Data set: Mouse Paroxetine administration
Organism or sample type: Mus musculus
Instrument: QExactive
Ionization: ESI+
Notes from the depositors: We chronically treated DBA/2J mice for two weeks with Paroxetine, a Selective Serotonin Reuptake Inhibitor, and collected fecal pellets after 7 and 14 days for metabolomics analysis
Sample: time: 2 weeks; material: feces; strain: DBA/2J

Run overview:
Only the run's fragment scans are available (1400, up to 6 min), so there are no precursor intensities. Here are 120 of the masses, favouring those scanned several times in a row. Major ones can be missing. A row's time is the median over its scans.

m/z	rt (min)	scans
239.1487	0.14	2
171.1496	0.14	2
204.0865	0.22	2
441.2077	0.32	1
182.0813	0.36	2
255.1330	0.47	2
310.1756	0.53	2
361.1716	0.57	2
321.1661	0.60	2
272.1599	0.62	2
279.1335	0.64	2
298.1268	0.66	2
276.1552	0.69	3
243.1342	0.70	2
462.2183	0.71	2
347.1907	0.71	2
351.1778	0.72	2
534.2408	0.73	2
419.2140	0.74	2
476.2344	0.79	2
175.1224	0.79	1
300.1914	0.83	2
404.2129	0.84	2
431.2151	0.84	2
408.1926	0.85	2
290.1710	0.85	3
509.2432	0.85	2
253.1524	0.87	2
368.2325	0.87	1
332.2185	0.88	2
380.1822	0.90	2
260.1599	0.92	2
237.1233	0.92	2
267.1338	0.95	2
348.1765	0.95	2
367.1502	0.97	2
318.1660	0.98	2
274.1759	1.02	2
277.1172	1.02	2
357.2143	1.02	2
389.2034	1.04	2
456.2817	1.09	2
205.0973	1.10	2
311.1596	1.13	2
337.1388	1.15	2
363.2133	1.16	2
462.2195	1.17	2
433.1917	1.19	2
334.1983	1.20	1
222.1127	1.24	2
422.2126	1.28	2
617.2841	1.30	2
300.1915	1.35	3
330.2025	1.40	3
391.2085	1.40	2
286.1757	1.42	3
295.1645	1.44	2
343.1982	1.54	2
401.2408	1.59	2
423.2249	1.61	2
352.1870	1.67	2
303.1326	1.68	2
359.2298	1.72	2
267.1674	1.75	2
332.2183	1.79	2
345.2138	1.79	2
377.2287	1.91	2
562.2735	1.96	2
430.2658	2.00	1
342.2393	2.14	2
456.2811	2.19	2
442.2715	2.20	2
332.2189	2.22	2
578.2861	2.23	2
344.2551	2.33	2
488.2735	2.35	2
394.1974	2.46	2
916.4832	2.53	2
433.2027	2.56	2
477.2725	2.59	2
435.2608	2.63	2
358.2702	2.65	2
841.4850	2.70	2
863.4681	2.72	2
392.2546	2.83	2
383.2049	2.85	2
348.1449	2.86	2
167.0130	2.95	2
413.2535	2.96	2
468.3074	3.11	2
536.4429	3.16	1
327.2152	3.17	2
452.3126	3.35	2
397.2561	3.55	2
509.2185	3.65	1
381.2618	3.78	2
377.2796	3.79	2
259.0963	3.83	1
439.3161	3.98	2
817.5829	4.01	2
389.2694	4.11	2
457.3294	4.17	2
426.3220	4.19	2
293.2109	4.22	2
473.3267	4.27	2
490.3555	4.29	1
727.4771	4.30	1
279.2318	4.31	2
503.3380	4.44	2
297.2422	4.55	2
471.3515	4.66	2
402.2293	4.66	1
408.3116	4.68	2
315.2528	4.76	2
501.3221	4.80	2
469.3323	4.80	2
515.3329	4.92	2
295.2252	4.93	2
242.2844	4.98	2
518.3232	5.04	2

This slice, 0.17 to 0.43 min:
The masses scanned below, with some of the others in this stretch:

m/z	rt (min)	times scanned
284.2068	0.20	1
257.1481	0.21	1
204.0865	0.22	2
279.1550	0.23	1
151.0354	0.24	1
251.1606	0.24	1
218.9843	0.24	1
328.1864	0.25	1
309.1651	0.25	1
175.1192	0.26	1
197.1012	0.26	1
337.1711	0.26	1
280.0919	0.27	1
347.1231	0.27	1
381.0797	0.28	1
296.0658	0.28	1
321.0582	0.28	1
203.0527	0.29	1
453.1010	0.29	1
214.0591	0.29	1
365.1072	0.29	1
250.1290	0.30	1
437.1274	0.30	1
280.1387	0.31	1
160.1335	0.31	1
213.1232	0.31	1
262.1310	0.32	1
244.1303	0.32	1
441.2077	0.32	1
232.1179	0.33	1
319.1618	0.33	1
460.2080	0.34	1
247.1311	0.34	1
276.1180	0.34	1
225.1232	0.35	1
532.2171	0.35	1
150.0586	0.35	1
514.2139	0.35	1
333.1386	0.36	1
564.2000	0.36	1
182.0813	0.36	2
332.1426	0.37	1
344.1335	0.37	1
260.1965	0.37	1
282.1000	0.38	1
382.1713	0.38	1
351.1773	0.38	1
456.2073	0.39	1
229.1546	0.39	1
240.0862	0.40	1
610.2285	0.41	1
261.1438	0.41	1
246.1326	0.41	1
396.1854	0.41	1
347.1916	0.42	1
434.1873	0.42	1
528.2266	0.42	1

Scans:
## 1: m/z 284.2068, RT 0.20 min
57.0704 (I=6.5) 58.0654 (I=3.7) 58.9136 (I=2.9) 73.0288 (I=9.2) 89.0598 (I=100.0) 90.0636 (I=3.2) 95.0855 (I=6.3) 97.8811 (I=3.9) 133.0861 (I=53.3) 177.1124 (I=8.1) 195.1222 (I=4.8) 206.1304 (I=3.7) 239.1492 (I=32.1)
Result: [M+NH4]+ of C12H26O6; best candidate, uncertain: 3,6,9,12,15-Pentaoxaheptadecan-1-ol, CCOCCOCCOCCOCCOCCO.
Candidates for C12H26O6 [M+NH4]+, with the chance of each: 3,6,9,12,15-Pentaoxaheptadecan-1-ol, CCOCCOCCOCCOCCOCCO 54%; other 46%
Fragment ions: 239.1492: C10H23O6+ (loss of C2H7N); 195.1222: C8H19O5+ (loss of C4H11NO); 133.0861: C6H13O3+; 95.0855: C7H11+; 89.0598: C4H9O2+; 73.0288: C3H5O2+; 57.0704: C4H9+

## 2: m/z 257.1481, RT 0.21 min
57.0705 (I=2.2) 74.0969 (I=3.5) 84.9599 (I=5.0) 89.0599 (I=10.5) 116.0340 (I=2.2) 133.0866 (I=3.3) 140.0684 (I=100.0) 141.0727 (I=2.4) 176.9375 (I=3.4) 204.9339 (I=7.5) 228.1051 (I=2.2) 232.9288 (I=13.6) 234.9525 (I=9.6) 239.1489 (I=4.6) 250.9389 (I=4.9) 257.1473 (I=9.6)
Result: Ion formula C10H22N2NaO4+; adduct and structure open.
Fragment ions: 257.1473: C10H22N2NaO4+ precursor; 140.0684: C5H11NNaO2+; 89.0599: C4H9O2+

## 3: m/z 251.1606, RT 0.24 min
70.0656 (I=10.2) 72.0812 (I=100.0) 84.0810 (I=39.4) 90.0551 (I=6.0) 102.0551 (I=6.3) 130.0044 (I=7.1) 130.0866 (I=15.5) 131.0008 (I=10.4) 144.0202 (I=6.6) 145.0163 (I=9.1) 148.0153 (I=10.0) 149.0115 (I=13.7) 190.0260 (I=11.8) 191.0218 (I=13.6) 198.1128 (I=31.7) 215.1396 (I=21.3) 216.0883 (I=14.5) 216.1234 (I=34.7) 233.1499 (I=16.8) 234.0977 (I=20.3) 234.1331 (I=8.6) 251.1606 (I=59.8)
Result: Ion C10H23N2O5+, likely [M+H]+ of C10H22N2O5; structure open. Likely class: Organooxygen compounds.
Fragment ions: 251.1606: C10H23N2O5+ precursor; 234.1331: C10H20NO5+ (loss of NH3); 233.1499: C10H21N2O4+ (loss of H2O); 216.1234: C10H18NO4+ (loss of H2O + NH3); 215.1396: C10H19N2O3+ (loss of 2 H2O); 198.1128: C10H16NO3+ (loss of 2 H2O + NH3); 130.0866: C6H12NO2+; 102.0551: C4H8NO2+; 90.0551: C3H8NO2+; 84.0810: C5H10N+; 72.0812: C4H10N+; 70.0656: C4H8N+

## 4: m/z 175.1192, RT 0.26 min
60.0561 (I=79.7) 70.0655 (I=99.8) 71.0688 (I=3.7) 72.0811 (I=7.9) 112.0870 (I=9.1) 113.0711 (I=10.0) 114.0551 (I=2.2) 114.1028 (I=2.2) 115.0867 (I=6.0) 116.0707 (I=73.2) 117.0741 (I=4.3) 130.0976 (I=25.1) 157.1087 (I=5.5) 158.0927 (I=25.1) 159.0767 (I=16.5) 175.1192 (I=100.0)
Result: [M+H]+ of Arginine (C6H14N4O2); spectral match. N=C(N)NCCCC(N)C(=O)O. Belongs to Organic acids and derivatives / Carboxylic acids and derivatives.
Fragment ions: 175.1192: C6H15N4O2+ precursor; 158.0927: C6H12N3O2+ (loss of NH3); 157.1087: C6H13N4O+ (loss of H2O); 130.0976: C5H12N3O+ (loss of CH3NO); 116.0707: C5H10NO2+ (*CCCC(N)C(=O)O); 115.0867: C5H11N2O+ (loss of CH4N2O); 114.1028: C5H12N3+ (loss of CH3NO2); 113.0711: C5H9N2O+ (loss of CH6N2O); 112.0870: C5H10N3+ (loss of CH5NO2); 72.0811: C4H10N+; 70.0655: C4H8N+

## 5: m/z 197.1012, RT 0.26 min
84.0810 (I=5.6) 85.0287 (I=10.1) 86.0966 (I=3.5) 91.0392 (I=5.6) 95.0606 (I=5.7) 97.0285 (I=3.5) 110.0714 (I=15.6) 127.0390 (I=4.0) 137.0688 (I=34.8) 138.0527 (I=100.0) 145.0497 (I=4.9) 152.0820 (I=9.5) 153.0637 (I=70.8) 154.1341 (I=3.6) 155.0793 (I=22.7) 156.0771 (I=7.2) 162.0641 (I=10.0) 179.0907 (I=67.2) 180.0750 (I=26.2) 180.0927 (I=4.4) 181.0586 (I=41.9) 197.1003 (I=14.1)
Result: Elutes with scan 4, and together they fit one molecule, C6H14N4O2, as [M+H]+ there and [M+Na]+ here. Formula C6H14N4O2, ion [M+Na]+. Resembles Arginine (N=C(N)NCCCC(N)C(=O)O) but not peak for peak; possibly an isomer.
Fragment ions: 197.1003: C6H14N4NaO2+ precursor; 180.0750: C6H11N3NaO2+ (loss of NH3); 179.0907: C6H12N4NaO+ (loss of H2O); 156.0771: C6H10N3O2+; 155.0793: C5H12N2NaO2+ (loss of CH2N2); 138.0527: C5H9NNaO2+ (loss of CH5N3); 137.0688: C5H10N2NaO+ (loss of CH4N2O); 110.0714: C5H8N3+

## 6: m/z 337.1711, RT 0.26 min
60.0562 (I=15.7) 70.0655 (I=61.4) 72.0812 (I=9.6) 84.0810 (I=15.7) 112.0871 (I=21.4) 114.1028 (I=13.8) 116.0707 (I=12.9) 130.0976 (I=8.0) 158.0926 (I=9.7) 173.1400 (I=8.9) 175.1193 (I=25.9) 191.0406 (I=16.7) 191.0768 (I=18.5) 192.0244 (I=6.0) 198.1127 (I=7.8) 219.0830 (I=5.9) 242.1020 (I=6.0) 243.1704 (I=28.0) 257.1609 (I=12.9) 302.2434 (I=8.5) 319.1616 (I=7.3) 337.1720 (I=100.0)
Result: Ion C12H25N4O7+, likely [M+H]+ of C12H24N4O7; structure open.
Candidates for C12H24N4O7 [M+H]+, with the chance of each: N2-Fructopyranosylarginine, N=C(N)NCCCC(NCC1(O)OCC(O)C(O)C1O)C(=O)O 22%; NC(N)=NCCCC(NCC(=O)C(O)C(O)C(O)CO)C(=O)O 9%; NC(N)=NCCCC(NC1C(O)OC(CO)C(O)C1O)C(=O)O 5%; other 64%
Fragment ions: 337.1720: C12H25N4O7+ precursor; 319.1616: C12H23N4O6+ (loss of H2O); 257.1609: C11H21N4O3+ (loss of CH4O4); 242.1020: C11H16NO5+; 198.1127: C10H16NO3+; 192.0244: C4H6N3O6+; 191.0768: C5H11N4O4+; 191.0406: C4H7N4O5+; 175.1193: C6H15N4O2+; 173.1400: C7H17N4O+; 158.0926: C6H12N3O2+; 130.0976: C5H12N3O+; 116.0707: C5H10NO2+; 114.1028: C5H12N3+; 112.0871: C5H10N3+; 84.0810: C5H10N+; 72.0812: C4H10N+; 70.0655: C4H8N+

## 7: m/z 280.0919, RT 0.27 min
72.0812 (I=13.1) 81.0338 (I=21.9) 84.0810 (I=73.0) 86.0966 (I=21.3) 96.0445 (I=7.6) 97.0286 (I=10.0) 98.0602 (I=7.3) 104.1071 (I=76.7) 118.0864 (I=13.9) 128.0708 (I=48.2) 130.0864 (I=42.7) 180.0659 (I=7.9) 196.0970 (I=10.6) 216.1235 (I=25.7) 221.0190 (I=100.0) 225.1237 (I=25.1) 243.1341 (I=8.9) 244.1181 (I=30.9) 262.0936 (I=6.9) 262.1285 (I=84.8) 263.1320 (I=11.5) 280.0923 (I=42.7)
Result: Tentatively Glycero-3-phosphocholine, C[N+](C)(C)CCOP(=O)([O-])OCC(O)CO or a related isomer (C8H20NO6P, [M+Na]+).
Candidates for C8H20NO6P [M+Na]+, with the chance of each: Glycero-3-phosphocholine, C[N+](C)(C)CCOP(=O)([O-])OCC(O)CO 17%; other 83%
Fragment ions: 280.0923: C8H20NNaO6P+ precursor; 221.0190: C5H11NaO6P+ (loss of C3H9N); 130.0864: C6H12NO2+; 128.0708: C6H10NO2+; 118.0864: C5H12NO2+; 104.1071: C5H14NO+; 98.0602: C5H8NO+; 97.0286: C5H5O2+; 96.0445: C5H6NO+; 86.0966: C5H12N+; 84.0810: C5H10N+; 81.0338: C5H5O+; 72.0812: C4H10N+

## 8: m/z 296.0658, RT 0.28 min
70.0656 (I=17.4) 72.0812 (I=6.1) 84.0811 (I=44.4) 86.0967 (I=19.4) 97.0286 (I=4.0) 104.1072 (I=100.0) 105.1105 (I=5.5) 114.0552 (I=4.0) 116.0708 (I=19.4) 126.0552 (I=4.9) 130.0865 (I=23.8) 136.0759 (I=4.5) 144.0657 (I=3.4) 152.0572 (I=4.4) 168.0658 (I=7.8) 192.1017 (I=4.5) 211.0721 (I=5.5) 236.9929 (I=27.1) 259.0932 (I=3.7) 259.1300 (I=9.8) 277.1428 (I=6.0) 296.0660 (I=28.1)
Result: Elutes with scan 7, and the two masses fit one molecule, C8H20NO6P, as [M+Na]+ there and [M+K]+ here. That would make the ion C8H20KNO6P+.
Fragment ions: 296.0660: C8H20KNO6P+ precursor; 236.9929: C5H11KO6P+ (loss of C3H9N); 211.0721: C7H16O5P+ (loss of CH4KNO); 168.0658: C8H10NO3+; 136.0759: C8H10NO+; 130.0865: C6H12NO2+; 126.0552: C6H8NO2+; 116.0708: C5H10NO2+; 104.1072: C5H14NO+; 86.0967: C5H12N+; 84.0811: C5H10N+; 72.0812: C4H10N+; 70.0656: C4H8N+

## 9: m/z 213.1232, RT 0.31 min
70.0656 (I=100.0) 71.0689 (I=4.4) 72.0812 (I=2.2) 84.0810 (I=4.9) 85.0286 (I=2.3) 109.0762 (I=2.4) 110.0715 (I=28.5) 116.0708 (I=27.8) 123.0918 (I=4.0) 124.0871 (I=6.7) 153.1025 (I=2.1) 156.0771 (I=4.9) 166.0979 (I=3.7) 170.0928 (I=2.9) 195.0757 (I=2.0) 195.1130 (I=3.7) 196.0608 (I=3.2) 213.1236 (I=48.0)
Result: Ion C10H17N2O3+, likely [M+H]+ of C10H16N2O3; structure open. Likely class: Carboxylic acids and derivatives.
Candidates for C10H16N2O3 [M+H]+, with the chance of each: Pro-Pro, O=C(O)C1CCCN1C(=O)C1CCCN1 41%; other 59%
Fragment ions: 213.1236: C10H17N2O3+ precursor; 123.0918: C7H11N2+ (loss of C3H6O3); 116.0708: C5H10NO2+ (loss of C5H7NO); 84.0810: C5H10N+; 70.0656: C4H8N+

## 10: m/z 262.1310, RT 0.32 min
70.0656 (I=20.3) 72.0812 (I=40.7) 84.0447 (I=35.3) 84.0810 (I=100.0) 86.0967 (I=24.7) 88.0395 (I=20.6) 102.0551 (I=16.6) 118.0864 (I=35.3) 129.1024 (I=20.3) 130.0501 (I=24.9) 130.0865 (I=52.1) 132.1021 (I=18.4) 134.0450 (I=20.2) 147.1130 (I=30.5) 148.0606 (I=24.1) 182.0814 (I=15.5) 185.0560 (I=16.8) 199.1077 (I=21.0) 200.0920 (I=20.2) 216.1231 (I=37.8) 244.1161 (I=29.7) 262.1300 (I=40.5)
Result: Small ions: 147.1130 C6H15N2O2+, 130.0865 C6H12NO2+, 118.0864 C5H12NO2+, 102.0551 C4H8NO2+, 88.0395 C3H6NO2+, 86.0967 C5H12N+, 84.0810 C5H10N+, 84.0447 C4H6NO+, 72.0812 C4H10N+, 70.0656 C4H8N+. Possible markers: 86.0967 (leucine or isoleucine immonium), 84.0810 (lysine or pipecolate immonium), 84.0447 (glutamate or glutamine fragment).

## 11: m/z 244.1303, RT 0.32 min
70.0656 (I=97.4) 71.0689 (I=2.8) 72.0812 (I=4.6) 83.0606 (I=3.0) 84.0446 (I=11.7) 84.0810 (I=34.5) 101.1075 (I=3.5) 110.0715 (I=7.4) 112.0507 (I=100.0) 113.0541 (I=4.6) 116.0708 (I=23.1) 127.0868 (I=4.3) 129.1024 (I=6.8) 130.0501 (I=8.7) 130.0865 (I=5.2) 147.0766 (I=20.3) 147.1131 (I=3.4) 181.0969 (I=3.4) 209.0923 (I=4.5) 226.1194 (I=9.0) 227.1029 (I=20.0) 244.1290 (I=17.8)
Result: Likely Pro-Gln, NC(=O)CCC(NC(=O)C1CCCN1)C(=O)O or a close isomer (C10H17N3O4, [M+H]+). Likely class: Carboxylic acids and derivatives.
Fragment ions: 244.1290: C10H18N3O4+ precursor; 227.1029: C10H15N2O4+ (loss of NH3); 226.1194: C10H16N3O3+ (loss of H2O); 209.0923: C10H13N2O3+ (loss of H2O + NH3); 147.0766: C5H11N2O3+ (loss of C5H7NO); 130.0865: C6H12NO2+; 130.0501: C5H8NO3+; 129.1024: C6H13N2O+; 127.0868: C6H11N2O+; 116.0708: C5H10NO2+; 112.0507: C4H6N3O+; 110.0715: C5H8N3+; 84.0810: C5H10N+; 84.0446: C4H6NO+; 72.0812: C4H10N+; 70.0656: C4H8N+

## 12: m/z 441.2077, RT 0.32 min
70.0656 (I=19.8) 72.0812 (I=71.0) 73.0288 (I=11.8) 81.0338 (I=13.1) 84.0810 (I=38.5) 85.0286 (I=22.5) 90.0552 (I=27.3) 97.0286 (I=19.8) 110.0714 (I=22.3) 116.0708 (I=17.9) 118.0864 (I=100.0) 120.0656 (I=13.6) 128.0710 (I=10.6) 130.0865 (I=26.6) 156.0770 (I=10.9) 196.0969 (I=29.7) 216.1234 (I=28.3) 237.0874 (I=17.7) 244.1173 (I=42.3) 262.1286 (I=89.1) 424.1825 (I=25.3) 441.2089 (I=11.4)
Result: Neutral losses: NH3 to 424.1825. Ranked ion formulas (unconfirmed): C17H33N2O11+, score 0.86. If C17H33N2O11+: fragments: 424.1825 C17H30NO11+, 262.1286 C11H20NO6+, 244.1173 C11H18NO5+, 237.0874 C11H13N2O4+, 216.1234 C10H18NO4+, 196.0969 C10H14NO3+, 130.0865 C6H12NO2+, 128.0710 C6H10NO2+, 120.0656 C4H10NO3+, 118.0864 C5H12NO2+, 116.0708 C5H10NO2+, 97.0286 C5H5O2+, 90.0552 C3H8NO2+, 85.0286 C4H5O2+, 84.0810 C5H10N+, 81.0338 C5H5O+, 73.0288 C3H5O2+, 72.0812 C4H10N+, 70.0656 C4H8N+.

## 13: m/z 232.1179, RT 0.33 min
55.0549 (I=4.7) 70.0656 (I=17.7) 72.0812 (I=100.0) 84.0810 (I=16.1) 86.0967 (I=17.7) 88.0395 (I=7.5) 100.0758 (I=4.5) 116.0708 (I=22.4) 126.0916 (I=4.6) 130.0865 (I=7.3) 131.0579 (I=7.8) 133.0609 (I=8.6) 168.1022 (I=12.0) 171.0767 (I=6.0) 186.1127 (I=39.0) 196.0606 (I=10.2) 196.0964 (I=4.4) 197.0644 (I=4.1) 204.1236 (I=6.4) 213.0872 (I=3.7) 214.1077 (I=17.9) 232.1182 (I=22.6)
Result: Ion formula C10H18NO5+; adduct and structure open.
Fragment ions: 232.1182: C10H18NO5+ precursor; 214.1077: C10H16NO4+ (loss of H2O); 204.1236: C9H18NO4+ (loss of CO); 196.0964: C10H14NO3+ (loss of 2 H2O); 186.1127: C9H16NO3+ (loss of CH2O2); 168.1022: C9H14NO2+ (loss of CH2O2 + H2O); 130.0865: C6H12NO2+; 126.0916: C7H12NO+; 116.0708: C5H10NO2+; 100.0758: C5H10NO+; 88.0395: C3H6NO2+; 86.0967: C5H12N+; 84.0810: C5H10N+; 72.0812: C4H10N+; 70.0656: C4H8N+; 55.0549: C4H7+

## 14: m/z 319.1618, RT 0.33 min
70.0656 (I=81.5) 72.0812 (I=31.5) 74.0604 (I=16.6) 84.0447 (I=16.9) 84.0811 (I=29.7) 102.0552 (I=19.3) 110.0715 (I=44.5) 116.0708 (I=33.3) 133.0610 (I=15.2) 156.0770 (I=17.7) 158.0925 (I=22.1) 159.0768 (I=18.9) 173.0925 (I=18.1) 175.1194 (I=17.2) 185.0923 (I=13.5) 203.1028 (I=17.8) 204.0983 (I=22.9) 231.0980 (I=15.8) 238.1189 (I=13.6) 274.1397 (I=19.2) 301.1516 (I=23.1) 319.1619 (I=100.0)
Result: Ion C12H23N4O6+, likely [M+H]+ of C12H22N4O6; structure open. A better scan would help confirm this.
Fragment ions: 319.1619: C12H23N4O6+ precursor; 301.1516: C12H21N4O5+ (loss of H2O); 274.1397: C11H20N3O5+ (loss of CH3NO); 238.1189: C11H16N3O3+; 231.0980: C9H15N2O5+ (loss of C3H8N2O); 204.0983: C7H14N3O4+; 203.1028: C8H15N2O4+; 185.0923: C8H13N2O3+; 175.1194: C6H15N4O2+; 173.0925: C7H13N2O3+; 159.0768: C6H11N2O3+; 158.0925: C6H12N3O2+; 156.0770: C6H10N3O2+; 133.0610: C4H9N2O3+; 116.0708: C5H10NO2+; 110.0715: C5H8N3+; 102.0552: C4H8NO2+; 84.0811: C5H10N+; 84.0447: C4H6NO+; 74.0604: C3H8NO+; 72.0812: C4H10N+; 70.0656: C4H8N+

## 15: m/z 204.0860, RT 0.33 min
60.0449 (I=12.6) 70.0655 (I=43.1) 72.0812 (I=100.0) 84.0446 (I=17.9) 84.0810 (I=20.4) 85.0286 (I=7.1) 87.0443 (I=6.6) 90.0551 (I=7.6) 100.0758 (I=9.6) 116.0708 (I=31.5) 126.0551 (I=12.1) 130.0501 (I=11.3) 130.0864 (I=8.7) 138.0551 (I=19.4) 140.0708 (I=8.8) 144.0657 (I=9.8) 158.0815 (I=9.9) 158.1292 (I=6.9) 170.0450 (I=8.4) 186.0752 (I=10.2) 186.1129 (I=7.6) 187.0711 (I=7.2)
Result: Ion formula C8H14NO5+; adduct and structure open.
Fragment ions: 186.0752: C8H12NO4+ (loss of H2O); 170.0450: C7H8NO4+; 158.0815: C7H12NO3+ (loss of CH2O2); 144.0657: C6H10NO3+ (loss of C2H4O2); 140.0708: C7H10NO2+ (loss of CH2O2 + H2O); 138.0551: C7H8NO2+; 130.0864: C6H12NO2+ (loss of C2H2O3); 130.0501: C5H8NO3+ (loss of C3H6O2); 126.0551: C6H8NO2+ (loss of C2H6O3); 116.0708: C5H10NO2+ (loss of C3H4O3); 100.0758: C5H10NO+; 90.0551: C3H8NO2+; 87.0443: C4H7O2+; 85.0286: C4H5O2+; 84.0810: C5H10N+; 84.0446: C4H6NO+; 72.0812: C4H10N+; 70.0655: C4H8N+; 60.0449: C2H6NO+

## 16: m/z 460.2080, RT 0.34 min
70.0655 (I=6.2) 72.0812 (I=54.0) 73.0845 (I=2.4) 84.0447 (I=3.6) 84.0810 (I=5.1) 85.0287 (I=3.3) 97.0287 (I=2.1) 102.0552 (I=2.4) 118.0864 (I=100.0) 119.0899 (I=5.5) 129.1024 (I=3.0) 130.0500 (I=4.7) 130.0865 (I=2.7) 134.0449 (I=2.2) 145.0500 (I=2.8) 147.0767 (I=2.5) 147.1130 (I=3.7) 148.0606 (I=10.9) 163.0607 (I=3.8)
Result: Small ions: 118.0864 C5H12NO2+, 84.0810 C5H10N+, 72.0812 C4H10N+, 70.0655 C4H8N+. Ranked ion formulas (unconfirmed): C23H30N3O7+, score 0.43.

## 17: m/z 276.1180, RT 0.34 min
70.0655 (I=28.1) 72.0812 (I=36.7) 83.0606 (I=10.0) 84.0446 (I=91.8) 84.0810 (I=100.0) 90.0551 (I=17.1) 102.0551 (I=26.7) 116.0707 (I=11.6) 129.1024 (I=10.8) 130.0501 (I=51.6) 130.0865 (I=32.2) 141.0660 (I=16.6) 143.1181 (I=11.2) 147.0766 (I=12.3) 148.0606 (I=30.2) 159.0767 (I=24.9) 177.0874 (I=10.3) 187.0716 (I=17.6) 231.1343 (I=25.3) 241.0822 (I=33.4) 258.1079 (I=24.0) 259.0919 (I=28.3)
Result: Ion formula C10H18N3O6+; adduct and structure open. Likely class: Carboxylic acids and derivatives.
Fragment ions: 259.0919: C10H15N2O6+ (loss of NH3); 258.1079: C10H16N3O5+ (loss of H2O); 241.0822: C10H13N2O5+ (loss of H2O + NH3); 187.0716: C7H11N2O4+ (loss of C3H7NO2); 177.0874: C6H13N2O4+ (loss of C4H5NO2); 159.0767: C6H11N2O3+; 148.0606: C5H10NO4+; 147.0766: C5H11N2O3+; 143.1181: C7H15N2O+; 141.0660: C6H9N2O2+; 130.0865: C6H12NO2+; 130.0501: C5H8NO3+; 129.1024: C6H13N2O+; 116.0707: C5H10NO2+; 102.0551: C4H8NO2+; 90.0551: C3H8NO2+; 84.0810: C5H10N+; 84.0446: C4H6NO+; 83.0606: C4H7N2+; 72.0812: C4H10N+; 70.0655: C4H8N+

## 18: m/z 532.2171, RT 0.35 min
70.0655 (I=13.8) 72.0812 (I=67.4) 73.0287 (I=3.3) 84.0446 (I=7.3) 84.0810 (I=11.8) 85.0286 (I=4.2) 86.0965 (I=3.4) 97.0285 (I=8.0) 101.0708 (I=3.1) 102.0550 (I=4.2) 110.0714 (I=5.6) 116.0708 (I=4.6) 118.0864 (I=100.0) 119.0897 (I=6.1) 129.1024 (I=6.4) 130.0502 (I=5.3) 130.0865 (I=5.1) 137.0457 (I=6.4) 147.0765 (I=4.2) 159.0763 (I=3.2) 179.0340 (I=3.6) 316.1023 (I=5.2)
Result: Small ions: 130.0502 C5H8NO3+, 118.0864 C5H12NO2+, 84.0810 C5H10N+, 84.0446 C4H6NO+, 72.0812 C4H10N+, 70.0655 C4H8N+.

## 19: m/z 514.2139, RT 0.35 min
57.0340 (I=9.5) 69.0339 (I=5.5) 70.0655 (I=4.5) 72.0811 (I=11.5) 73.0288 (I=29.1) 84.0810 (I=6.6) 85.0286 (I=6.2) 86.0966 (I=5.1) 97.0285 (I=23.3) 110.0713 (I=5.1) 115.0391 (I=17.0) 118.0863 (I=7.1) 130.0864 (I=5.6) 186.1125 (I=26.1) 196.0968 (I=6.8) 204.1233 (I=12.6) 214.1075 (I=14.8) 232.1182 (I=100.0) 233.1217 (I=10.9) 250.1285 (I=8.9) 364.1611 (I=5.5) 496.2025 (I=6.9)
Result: Ranked ion formulas (unconfirmed): C20H36NO14+, score 0.87. If right, neutral C20H35NO14, [M+H]+. If C20H36NO14+: assigned ions: 496.2025 C20H34NO13+, 364.1611 C15H26NO9+, 250.1285 C10H20NO6+, 232.1182 C10H18NO5+, 214.1075 C10H16NO4+, 204.1233 C9H18NO4+, 196.0968 C10H14NO3+, 186.1125 C9H16NO3+, 130.0864 C6H12NO2+, 118.0863 C5H12NO2+, 115.0391 C5H7O3+, 97.0285 C5H5O2+, 86.0966 C5H12N+, 85.0286 C4H5O2+, 84.0810 C5H10N+, 73.0288 C3H5O2+, 72.0811 C4H10N+, 70.0655 C4H8N+, 69.0339 C4H5O+, 57.0340 C3H5O+.

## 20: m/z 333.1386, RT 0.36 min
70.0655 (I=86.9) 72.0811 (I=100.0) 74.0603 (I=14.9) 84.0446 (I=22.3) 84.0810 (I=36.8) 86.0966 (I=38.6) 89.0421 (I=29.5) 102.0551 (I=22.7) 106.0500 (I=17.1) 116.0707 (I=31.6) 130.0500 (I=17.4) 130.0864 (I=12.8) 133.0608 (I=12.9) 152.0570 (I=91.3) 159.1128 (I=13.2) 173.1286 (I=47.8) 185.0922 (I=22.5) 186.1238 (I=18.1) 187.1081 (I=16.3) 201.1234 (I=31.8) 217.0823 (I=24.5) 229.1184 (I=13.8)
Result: Ion C12H21N4O7+, likely [M+H]+ of C12H20N4O7; structure open.
Fragment ions: 229.1184: C10H17N2O4+; 217.0823: C8H13N2O5+; 201.1234: C9H17N2O3+; 187.1081: C8H15N2O3+; 186.1238: C8H16N3O2+; 185.0922: C8H13N2O3+; 173.1286: C8H17N2O2+; 159.1128: C7H15N2O2+; 133.0608: C4H9N2O3+; 130.0864: C6H12NO2+; 130.0500: C5H8NO3+; 116.0707: C5H10NO2+; 106.0500: C3H8NO3+; 102.0551: C4H8NO2+; 86.0966: C5H12N+; 84.0810: C5H10N+; 84.0446: C4H6NO+; 74.0603: C3H8NO+; 72.0811: C4H10N+; 70.0655: C4H8N+

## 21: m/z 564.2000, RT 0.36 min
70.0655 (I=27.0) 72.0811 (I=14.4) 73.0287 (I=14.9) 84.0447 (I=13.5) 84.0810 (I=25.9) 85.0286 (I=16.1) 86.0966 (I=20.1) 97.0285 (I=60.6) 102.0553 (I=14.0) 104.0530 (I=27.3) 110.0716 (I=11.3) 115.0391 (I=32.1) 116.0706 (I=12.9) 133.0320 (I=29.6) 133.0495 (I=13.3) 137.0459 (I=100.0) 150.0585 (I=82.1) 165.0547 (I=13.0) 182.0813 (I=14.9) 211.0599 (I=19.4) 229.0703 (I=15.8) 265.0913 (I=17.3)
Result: Small ions: 116.0706 C5H10NO2+, 115.0391 C5H7O3+, 102.0553 C4H8NO2+, 86.0966 C5H12N+, 85.0286 C4H5O2+, 84.0810 C5H10N+, 84.0447 C4H6NO+, 73.0287 C3H5O2+, 72.0811 C4H10N+, 70.0655 C4H8N+. Possible markers: 86.0966 (leucine or isoleucine immonium), 84.0810 (lysine or pipecolate immonium), 70.0655 (proline immonium).

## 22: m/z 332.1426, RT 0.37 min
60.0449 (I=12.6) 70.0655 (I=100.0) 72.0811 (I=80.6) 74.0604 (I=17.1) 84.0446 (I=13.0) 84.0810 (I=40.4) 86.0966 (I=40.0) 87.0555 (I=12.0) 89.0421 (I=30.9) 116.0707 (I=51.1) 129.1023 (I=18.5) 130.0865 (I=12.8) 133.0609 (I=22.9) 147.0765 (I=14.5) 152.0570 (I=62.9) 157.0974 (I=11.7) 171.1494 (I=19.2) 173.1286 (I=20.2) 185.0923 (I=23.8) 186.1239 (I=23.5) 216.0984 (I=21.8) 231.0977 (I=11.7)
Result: Small ions: 147.0765 C5H11N2O3+, 116.0707 C5H10NO2+, 87.0555 C3H7N2O+, 86.0966 C5H12N+, 84.0810 C5H10N+, 84.0446 C4H6NO+, 74.0604 C3H8NO+, 72.0811 C4H10N+, 70.0655 C4H8N+, 60.0449 C2H6NO+. Possible markers: 86.0966 (leucine or isoleucine immonium), 84.0810 (lysine or pipecolate immonium), 70.0655 (proline immonium).

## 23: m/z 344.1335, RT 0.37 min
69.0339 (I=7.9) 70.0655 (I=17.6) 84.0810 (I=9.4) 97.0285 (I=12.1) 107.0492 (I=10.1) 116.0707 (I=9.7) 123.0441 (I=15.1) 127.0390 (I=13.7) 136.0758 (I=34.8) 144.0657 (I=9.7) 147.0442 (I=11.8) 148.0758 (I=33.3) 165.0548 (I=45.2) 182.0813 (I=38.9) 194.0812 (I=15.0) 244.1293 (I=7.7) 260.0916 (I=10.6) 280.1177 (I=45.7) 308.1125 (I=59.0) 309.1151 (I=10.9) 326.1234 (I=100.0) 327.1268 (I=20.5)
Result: Ion C15H22NO8+, likely [M+H]+ of C15H21NO8; structure open.
Candidates for C15H21NO8 [M+H]+, with the chance of each: N-(1-deoxy-fructopyranos-1-yl)-tyrosine betaine, O=C(O)C(Cc1ccc(O)cc1)NCC1(O)OCC(O)C(O)C1O 18%; N-Fructosyl tyrosine, O=C(O)C(Cc1ccc(O)cc1)NCC1(O)OC(CO)C(O)C1O 17%; O=C(O)C(Cc1ccc(O)cc1)NCC(=O)C(O)C(O)C(O)CO 3%; other 62%
Fragment ions: 326.1234: C15H20NO7+ (loss of H2O); 308.1125: C15H18NO6+ (loss of 2 H2O); 280.1177: C14H18NO5+ (loss of CH2O2 + H2O); 260.0916: C14H14NO4+; 194.0812: C10H12NO3+; 182.0813: C9H12NO3+; 165.0548: C9H9O3+; 148.0758: C9H10NO+; 147.0442: C9H7O2+; 144.0657: C6H10NO3+; 136.0758: C8H10NO+; 127.0390: C6H7O3+; 123.0441: C7H7O2+; 116.0707: C5H10NO2+; 107.0492: C7H7O+; 97.0285: C5H5O2+; 84.0810: C5H10N+; 70.0655: C4H8N+; 69.0339: C4H5O+

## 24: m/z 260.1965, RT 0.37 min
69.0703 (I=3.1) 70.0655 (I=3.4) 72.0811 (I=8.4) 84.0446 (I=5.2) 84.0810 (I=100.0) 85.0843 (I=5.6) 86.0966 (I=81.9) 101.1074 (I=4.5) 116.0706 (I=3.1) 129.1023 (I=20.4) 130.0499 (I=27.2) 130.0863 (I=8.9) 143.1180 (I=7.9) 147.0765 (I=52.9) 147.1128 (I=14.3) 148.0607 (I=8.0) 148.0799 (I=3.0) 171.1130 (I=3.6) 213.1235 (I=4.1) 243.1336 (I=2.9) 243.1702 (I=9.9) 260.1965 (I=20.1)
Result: Ion C12H26N3O3+, likely [M+H]+ of C12H25N3O3; structure open. Likely class: Carboxylic acids and derivatives.
Candidates for C12H25N3O3 [M+H]+, with the chance of each: Lysyl-Isoleucine, CCC(C)C(NC(=O)C(N)CCCCN)C(=O)O 9%; isoleucyl-lysine, CCC(C)C(N)C(=O)NC(CCCCN)C(=O)O 5%; H-Lys-Leu-OH, CC(C)CC(NC(=O)C(N)CCCCN)C(=O)O 5%; 6-amino-2-(2-aminohexanoylamino)hexanoic acid, CCCCC(N)C(=O)NC(CCCCN)C(=O)O 3%; other 78%
Fragment ions: 260.1965: C12H26N3O3+ precursor; 243.1702: C12H23N2O3+ (loss of NH3); 147.1128: C6H15N2O2+; 147.0765: C5H11N2O3+; 143.1180: C7H15N2O+; 130.0863: C6H12NO2+; 130.0499: C5H8NO3+; 129.1023: C6H13N2O+; 101.1074: C5H13N2+; 86.0966: C5H12N+; 84.0810: C5H10N+; 84.0446: C4H6NO+; 72.0811: C4H10N+

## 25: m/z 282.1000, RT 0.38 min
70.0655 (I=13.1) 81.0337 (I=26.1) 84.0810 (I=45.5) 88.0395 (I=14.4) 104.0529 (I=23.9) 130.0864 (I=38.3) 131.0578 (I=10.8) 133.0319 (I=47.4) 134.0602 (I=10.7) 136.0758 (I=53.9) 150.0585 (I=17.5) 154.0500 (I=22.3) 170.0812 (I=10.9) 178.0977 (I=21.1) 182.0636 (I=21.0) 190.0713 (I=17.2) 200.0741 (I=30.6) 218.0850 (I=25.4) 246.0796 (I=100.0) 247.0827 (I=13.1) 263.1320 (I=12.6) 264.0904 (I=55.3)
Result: Ion C10H20NO6S+, likely [M+H]+ of C10H19NO6S; structure open.
Candidates for C10H19NO6S [M+H]+, with the chance of each: CSCCC(NCC(=O)C(O)C(O)CO)C(=O)O 12%; other 88%
Fragment ions: 264.0904: C10H18NO5S+ (loss of H2O); 246.0796: C10H16NO4S+ (loss of 2 H2O); 218.0850: C9H16NO3S+ (loss of CH2O2 + H2O); 200.0741: C9H14NO2S+; 190.0713: C7H12NO5+ (loss of C3H8OS); 182.0636: C9H12NOS+; 170.0812: C8H12NO3+; 154.0500: C7H8NO3+; 150.0585: C5H12NO2S+; 136.0758: C8H10NO+; 134.0602: C8H8NO+; 133.0319: C5H9O2S+; 130.0864: C6H12NO2+; 104.0529: C4H10NS+; 88.0395: C3H6NO2+; 84.0810: C5H10N+; 81.0337: C5H5O+; 70.0655: C4H8N+

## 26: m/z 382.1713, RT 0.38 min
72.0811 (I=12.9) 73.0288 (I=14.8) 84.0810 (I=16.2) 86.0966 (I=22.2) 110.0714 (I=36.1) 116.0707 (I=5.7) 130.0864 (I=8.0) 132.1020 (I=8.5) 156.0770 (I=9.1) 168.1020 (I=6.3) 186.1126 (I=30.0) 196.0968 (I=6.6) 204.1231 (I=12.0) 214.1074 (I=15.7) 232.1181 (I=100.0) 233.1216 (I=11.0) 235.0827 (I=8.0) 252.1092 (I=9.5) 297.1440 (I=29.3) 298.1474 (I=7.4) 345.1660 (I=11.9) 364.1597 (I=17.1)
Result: Ion C15H28NO10+, likely [M+H]+ of C15H27NO10; structure open.
Fragment ions: 364.1597: C15H26NO9+ (loss of H2O); 252.1092: C9H18NO7+; 235.0827: C9H15O7+; 232.1181: C10H18NO5+; 214.1074: C10H16NO4+; 204.1231: C9H18NO4+; 196.0968: C10H14NO3+; 186.1126: C9H16NO3+; 168.1020: C9H14NO2+; 132.1020: C6H14NO2+; 130.0864: C6H12NO2+; 116.0707: C5H10NO2+; 86.0966: C5H12N+; 84.0810: C5H10N+; 73.0288: C3H5O2+; 72.0811: C4H10N+

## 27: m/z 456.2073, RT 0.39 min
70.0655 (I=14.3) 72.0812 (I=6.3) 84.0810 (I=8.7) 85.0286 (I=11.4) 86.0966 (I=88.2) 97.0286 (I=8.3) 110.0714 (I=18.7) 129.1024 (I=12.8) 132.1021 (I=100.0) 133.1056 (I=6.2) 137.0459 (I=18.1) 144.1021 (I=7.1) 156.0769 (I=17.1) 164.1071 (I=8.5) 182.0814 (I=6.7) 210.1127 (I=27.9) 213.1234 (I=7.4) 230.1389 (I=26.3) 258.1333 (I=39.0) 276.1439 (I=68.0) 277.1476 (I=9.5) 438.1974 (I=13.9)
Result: Ion C18H34NO12+, likely [M+H]+ of C18H33NO12; structure open.
Candidates for C18H33NO12 [M+H]+, with the chance of each: CC(C)CC(NCC1(O)OC(CO)C(OC2OC(CO)C(O)C(O)C2O)C1O)C(=O)O 10%; CC(C)CC(NCC1(O)OCC(O)C(OC2OC(CO)C(O)C(O)C2O)C1O)C(=O)O 8%; other 82%
Fragment ions: 438.1974: C18H32NO11+ (loss of H2O); 276.1439: C12H22NO6+; 258.1333: C12H20NO5+; 230.1389: C11H20NO4+; 210.1127: C11H16NO3+; 182.0814: C9H12NO3+; 164.1071: C10H14NO+; 144.1021: C7H14NO2+; 132.1021: C6H14NO2+; 97.0286: C5H5O2+; 86.0966: C5H12N+; 85.0286: C4H5O2+; 84.0810: C5H10N+; 72.0812: C4H10N+; 70.0655: C4H8N+

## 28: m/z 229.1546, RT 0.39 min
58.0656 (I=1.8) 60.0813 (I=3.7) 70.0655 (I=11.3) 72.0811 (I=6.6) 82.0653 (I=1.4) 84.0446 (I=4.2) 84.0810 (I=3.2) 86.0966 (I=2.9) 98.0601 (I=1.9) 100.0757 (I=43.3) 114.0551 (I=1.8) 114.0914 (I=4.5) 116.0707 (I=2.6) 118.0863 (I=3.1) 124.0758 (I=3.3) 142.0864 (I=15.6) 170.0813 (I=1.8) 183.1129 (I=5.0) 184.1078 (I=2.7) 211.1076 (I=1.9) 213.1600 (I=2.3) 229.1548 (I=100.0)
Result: Ion formula C11H21N2O3+; adduct and structure open. Likely class: Carboxylic acids and derivatives.
Fragment ions: 229.1548: C11H21N2O3+ precursor; 183.1129: C9H15N2O2+ (loss of C2H6O); 170.0813: C8H12NO3+ (loss of C3H9N); 142.0864: C7H12NO2+ (loss of C4H9NO); 124.0758: C7H10NO+; 118.0863: C5H12NO2+; 116.0707: C5H10NO2+; 114.0914: C6H12NO+; 114.0551: C5H8NO2+; 100.0757: C5H10NO+; 98.0601: C5H8NO+; 86.0966: C5H12N+; 84.0810: C5H10N+; 84.0446: C4H6NO+; 72.0811: C4H10N+; 70.0655: C4H8N+; 60.0813: C3H10N+; 58.0656: C3H8N+

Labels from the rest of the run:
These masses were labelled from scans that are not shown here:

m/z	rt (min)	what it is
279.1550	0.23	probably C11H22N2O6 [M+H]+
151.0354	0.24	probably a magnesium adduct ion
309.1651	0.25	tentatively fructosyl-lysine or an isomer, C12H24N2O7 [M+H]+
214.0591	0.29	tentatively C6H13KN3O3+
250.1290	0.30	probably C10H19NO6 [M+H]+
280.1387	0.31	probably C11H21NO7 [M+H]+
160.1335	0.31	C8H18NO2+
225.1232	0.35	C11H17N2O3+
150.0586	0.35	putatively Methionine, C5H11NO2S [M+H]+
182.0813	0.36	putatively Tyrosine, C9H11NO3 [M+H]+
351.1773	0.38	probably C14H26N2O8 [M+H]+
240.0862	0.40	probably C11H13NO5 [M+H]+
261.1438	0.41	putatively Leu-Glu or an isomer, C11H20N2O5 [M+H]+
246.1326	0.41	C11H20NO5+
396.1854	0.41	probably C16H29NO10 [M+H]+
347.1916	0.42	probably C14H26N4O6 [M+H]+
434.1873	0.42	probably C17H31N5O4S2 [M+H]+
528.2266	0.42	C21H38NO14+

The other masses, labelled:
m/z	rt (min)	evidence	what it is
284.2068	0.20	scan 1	tentatively 3,6,9,12,15-Pentaoxaheptadecan-1-ol, C12H26O6 [M+NH4]+, usually a lab contaminant
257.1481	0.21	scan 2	C10H22N2NaO4+
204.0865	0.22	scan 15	C8H14NO5+
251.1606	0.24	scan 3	probably C10H22N2O5 [M+H]+
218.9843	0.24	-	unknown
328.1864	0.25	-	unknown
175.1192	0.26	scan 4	putatively Arginine, C6H14N4O2 [M+H]+
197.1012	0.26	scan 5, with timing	probably [M+Na]+ of the molecule that gives 175.1192 (putatively Arginine)
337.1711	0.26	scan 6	probably C12H24N4O7 [M+H]+
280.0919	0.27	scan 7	tentatively Glycero-3-phosphocholine or an isomer, C8H20NO6P [M+Na]+
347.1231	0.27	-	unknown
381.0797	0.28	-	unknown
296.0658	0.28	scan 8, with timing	probably [M+K]+ of the molecule that gives 280.0919 (tentatively Glycero-3-phosphocholine or an isomer)
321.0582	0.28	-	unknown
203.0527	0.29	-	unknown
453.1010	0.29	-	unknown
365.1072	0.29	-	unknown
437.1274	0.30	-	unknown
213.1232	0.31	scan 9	probably C10H16N2O3 [M+H]+
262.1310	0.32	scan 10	unknown
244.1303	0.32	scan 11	likely Pro-Gln or an isomer, C10H17N3O4 [M+H]+
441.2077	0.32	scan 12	unknown
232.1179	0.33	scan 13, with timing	probably [M+H-H2O]+ of the molecule that gives 250.1290 (C10H19NO6)
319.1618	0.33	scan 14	probably C12H22N4O6 [M+H]+
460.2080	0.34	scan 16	unknown
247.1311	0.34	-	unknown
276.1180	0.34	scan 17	C10H18N3O6+
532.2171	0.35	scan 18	unknown
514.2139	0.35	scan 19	unknown
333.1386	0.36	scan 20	probably C12H20N4O7 [M+H]+
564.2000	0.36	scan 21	unknown
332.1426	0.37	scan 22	unknown
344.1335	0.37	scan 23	probably C15H21NO8 [M+H]+
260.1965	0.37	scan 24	probably C12H25N3O3 [M+H]+
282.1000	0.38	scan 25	probably C10H19NO6S [M+H]+
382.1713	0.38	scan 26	probably C15H27NO10 [M+H]+
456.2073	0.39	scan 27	probably C18H33NO12 [M+H]+
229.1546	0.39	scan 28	C11H21N2O3+
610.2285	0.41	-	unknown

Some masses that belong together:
- At 0.26 min, 2 masses probably come from one molecule, putatively Arginine (C6H14N4O2): 175.1192 [M+H]+ and 197.1012 [M+Na]+.
- At 0.27 min, 2 masses probably come from one molecule, tentatively Glycero-3-phosphocholine or an isomer (C8H20NO6P): 280.0919 [M+Na]+ and 296.0658 [M+K]+.
- At 0.30 min, 2 masses probably come from one molecule, C10H19NO6: 250.1290 [M+H]+ and 232.1179 [M+H-H2O]+.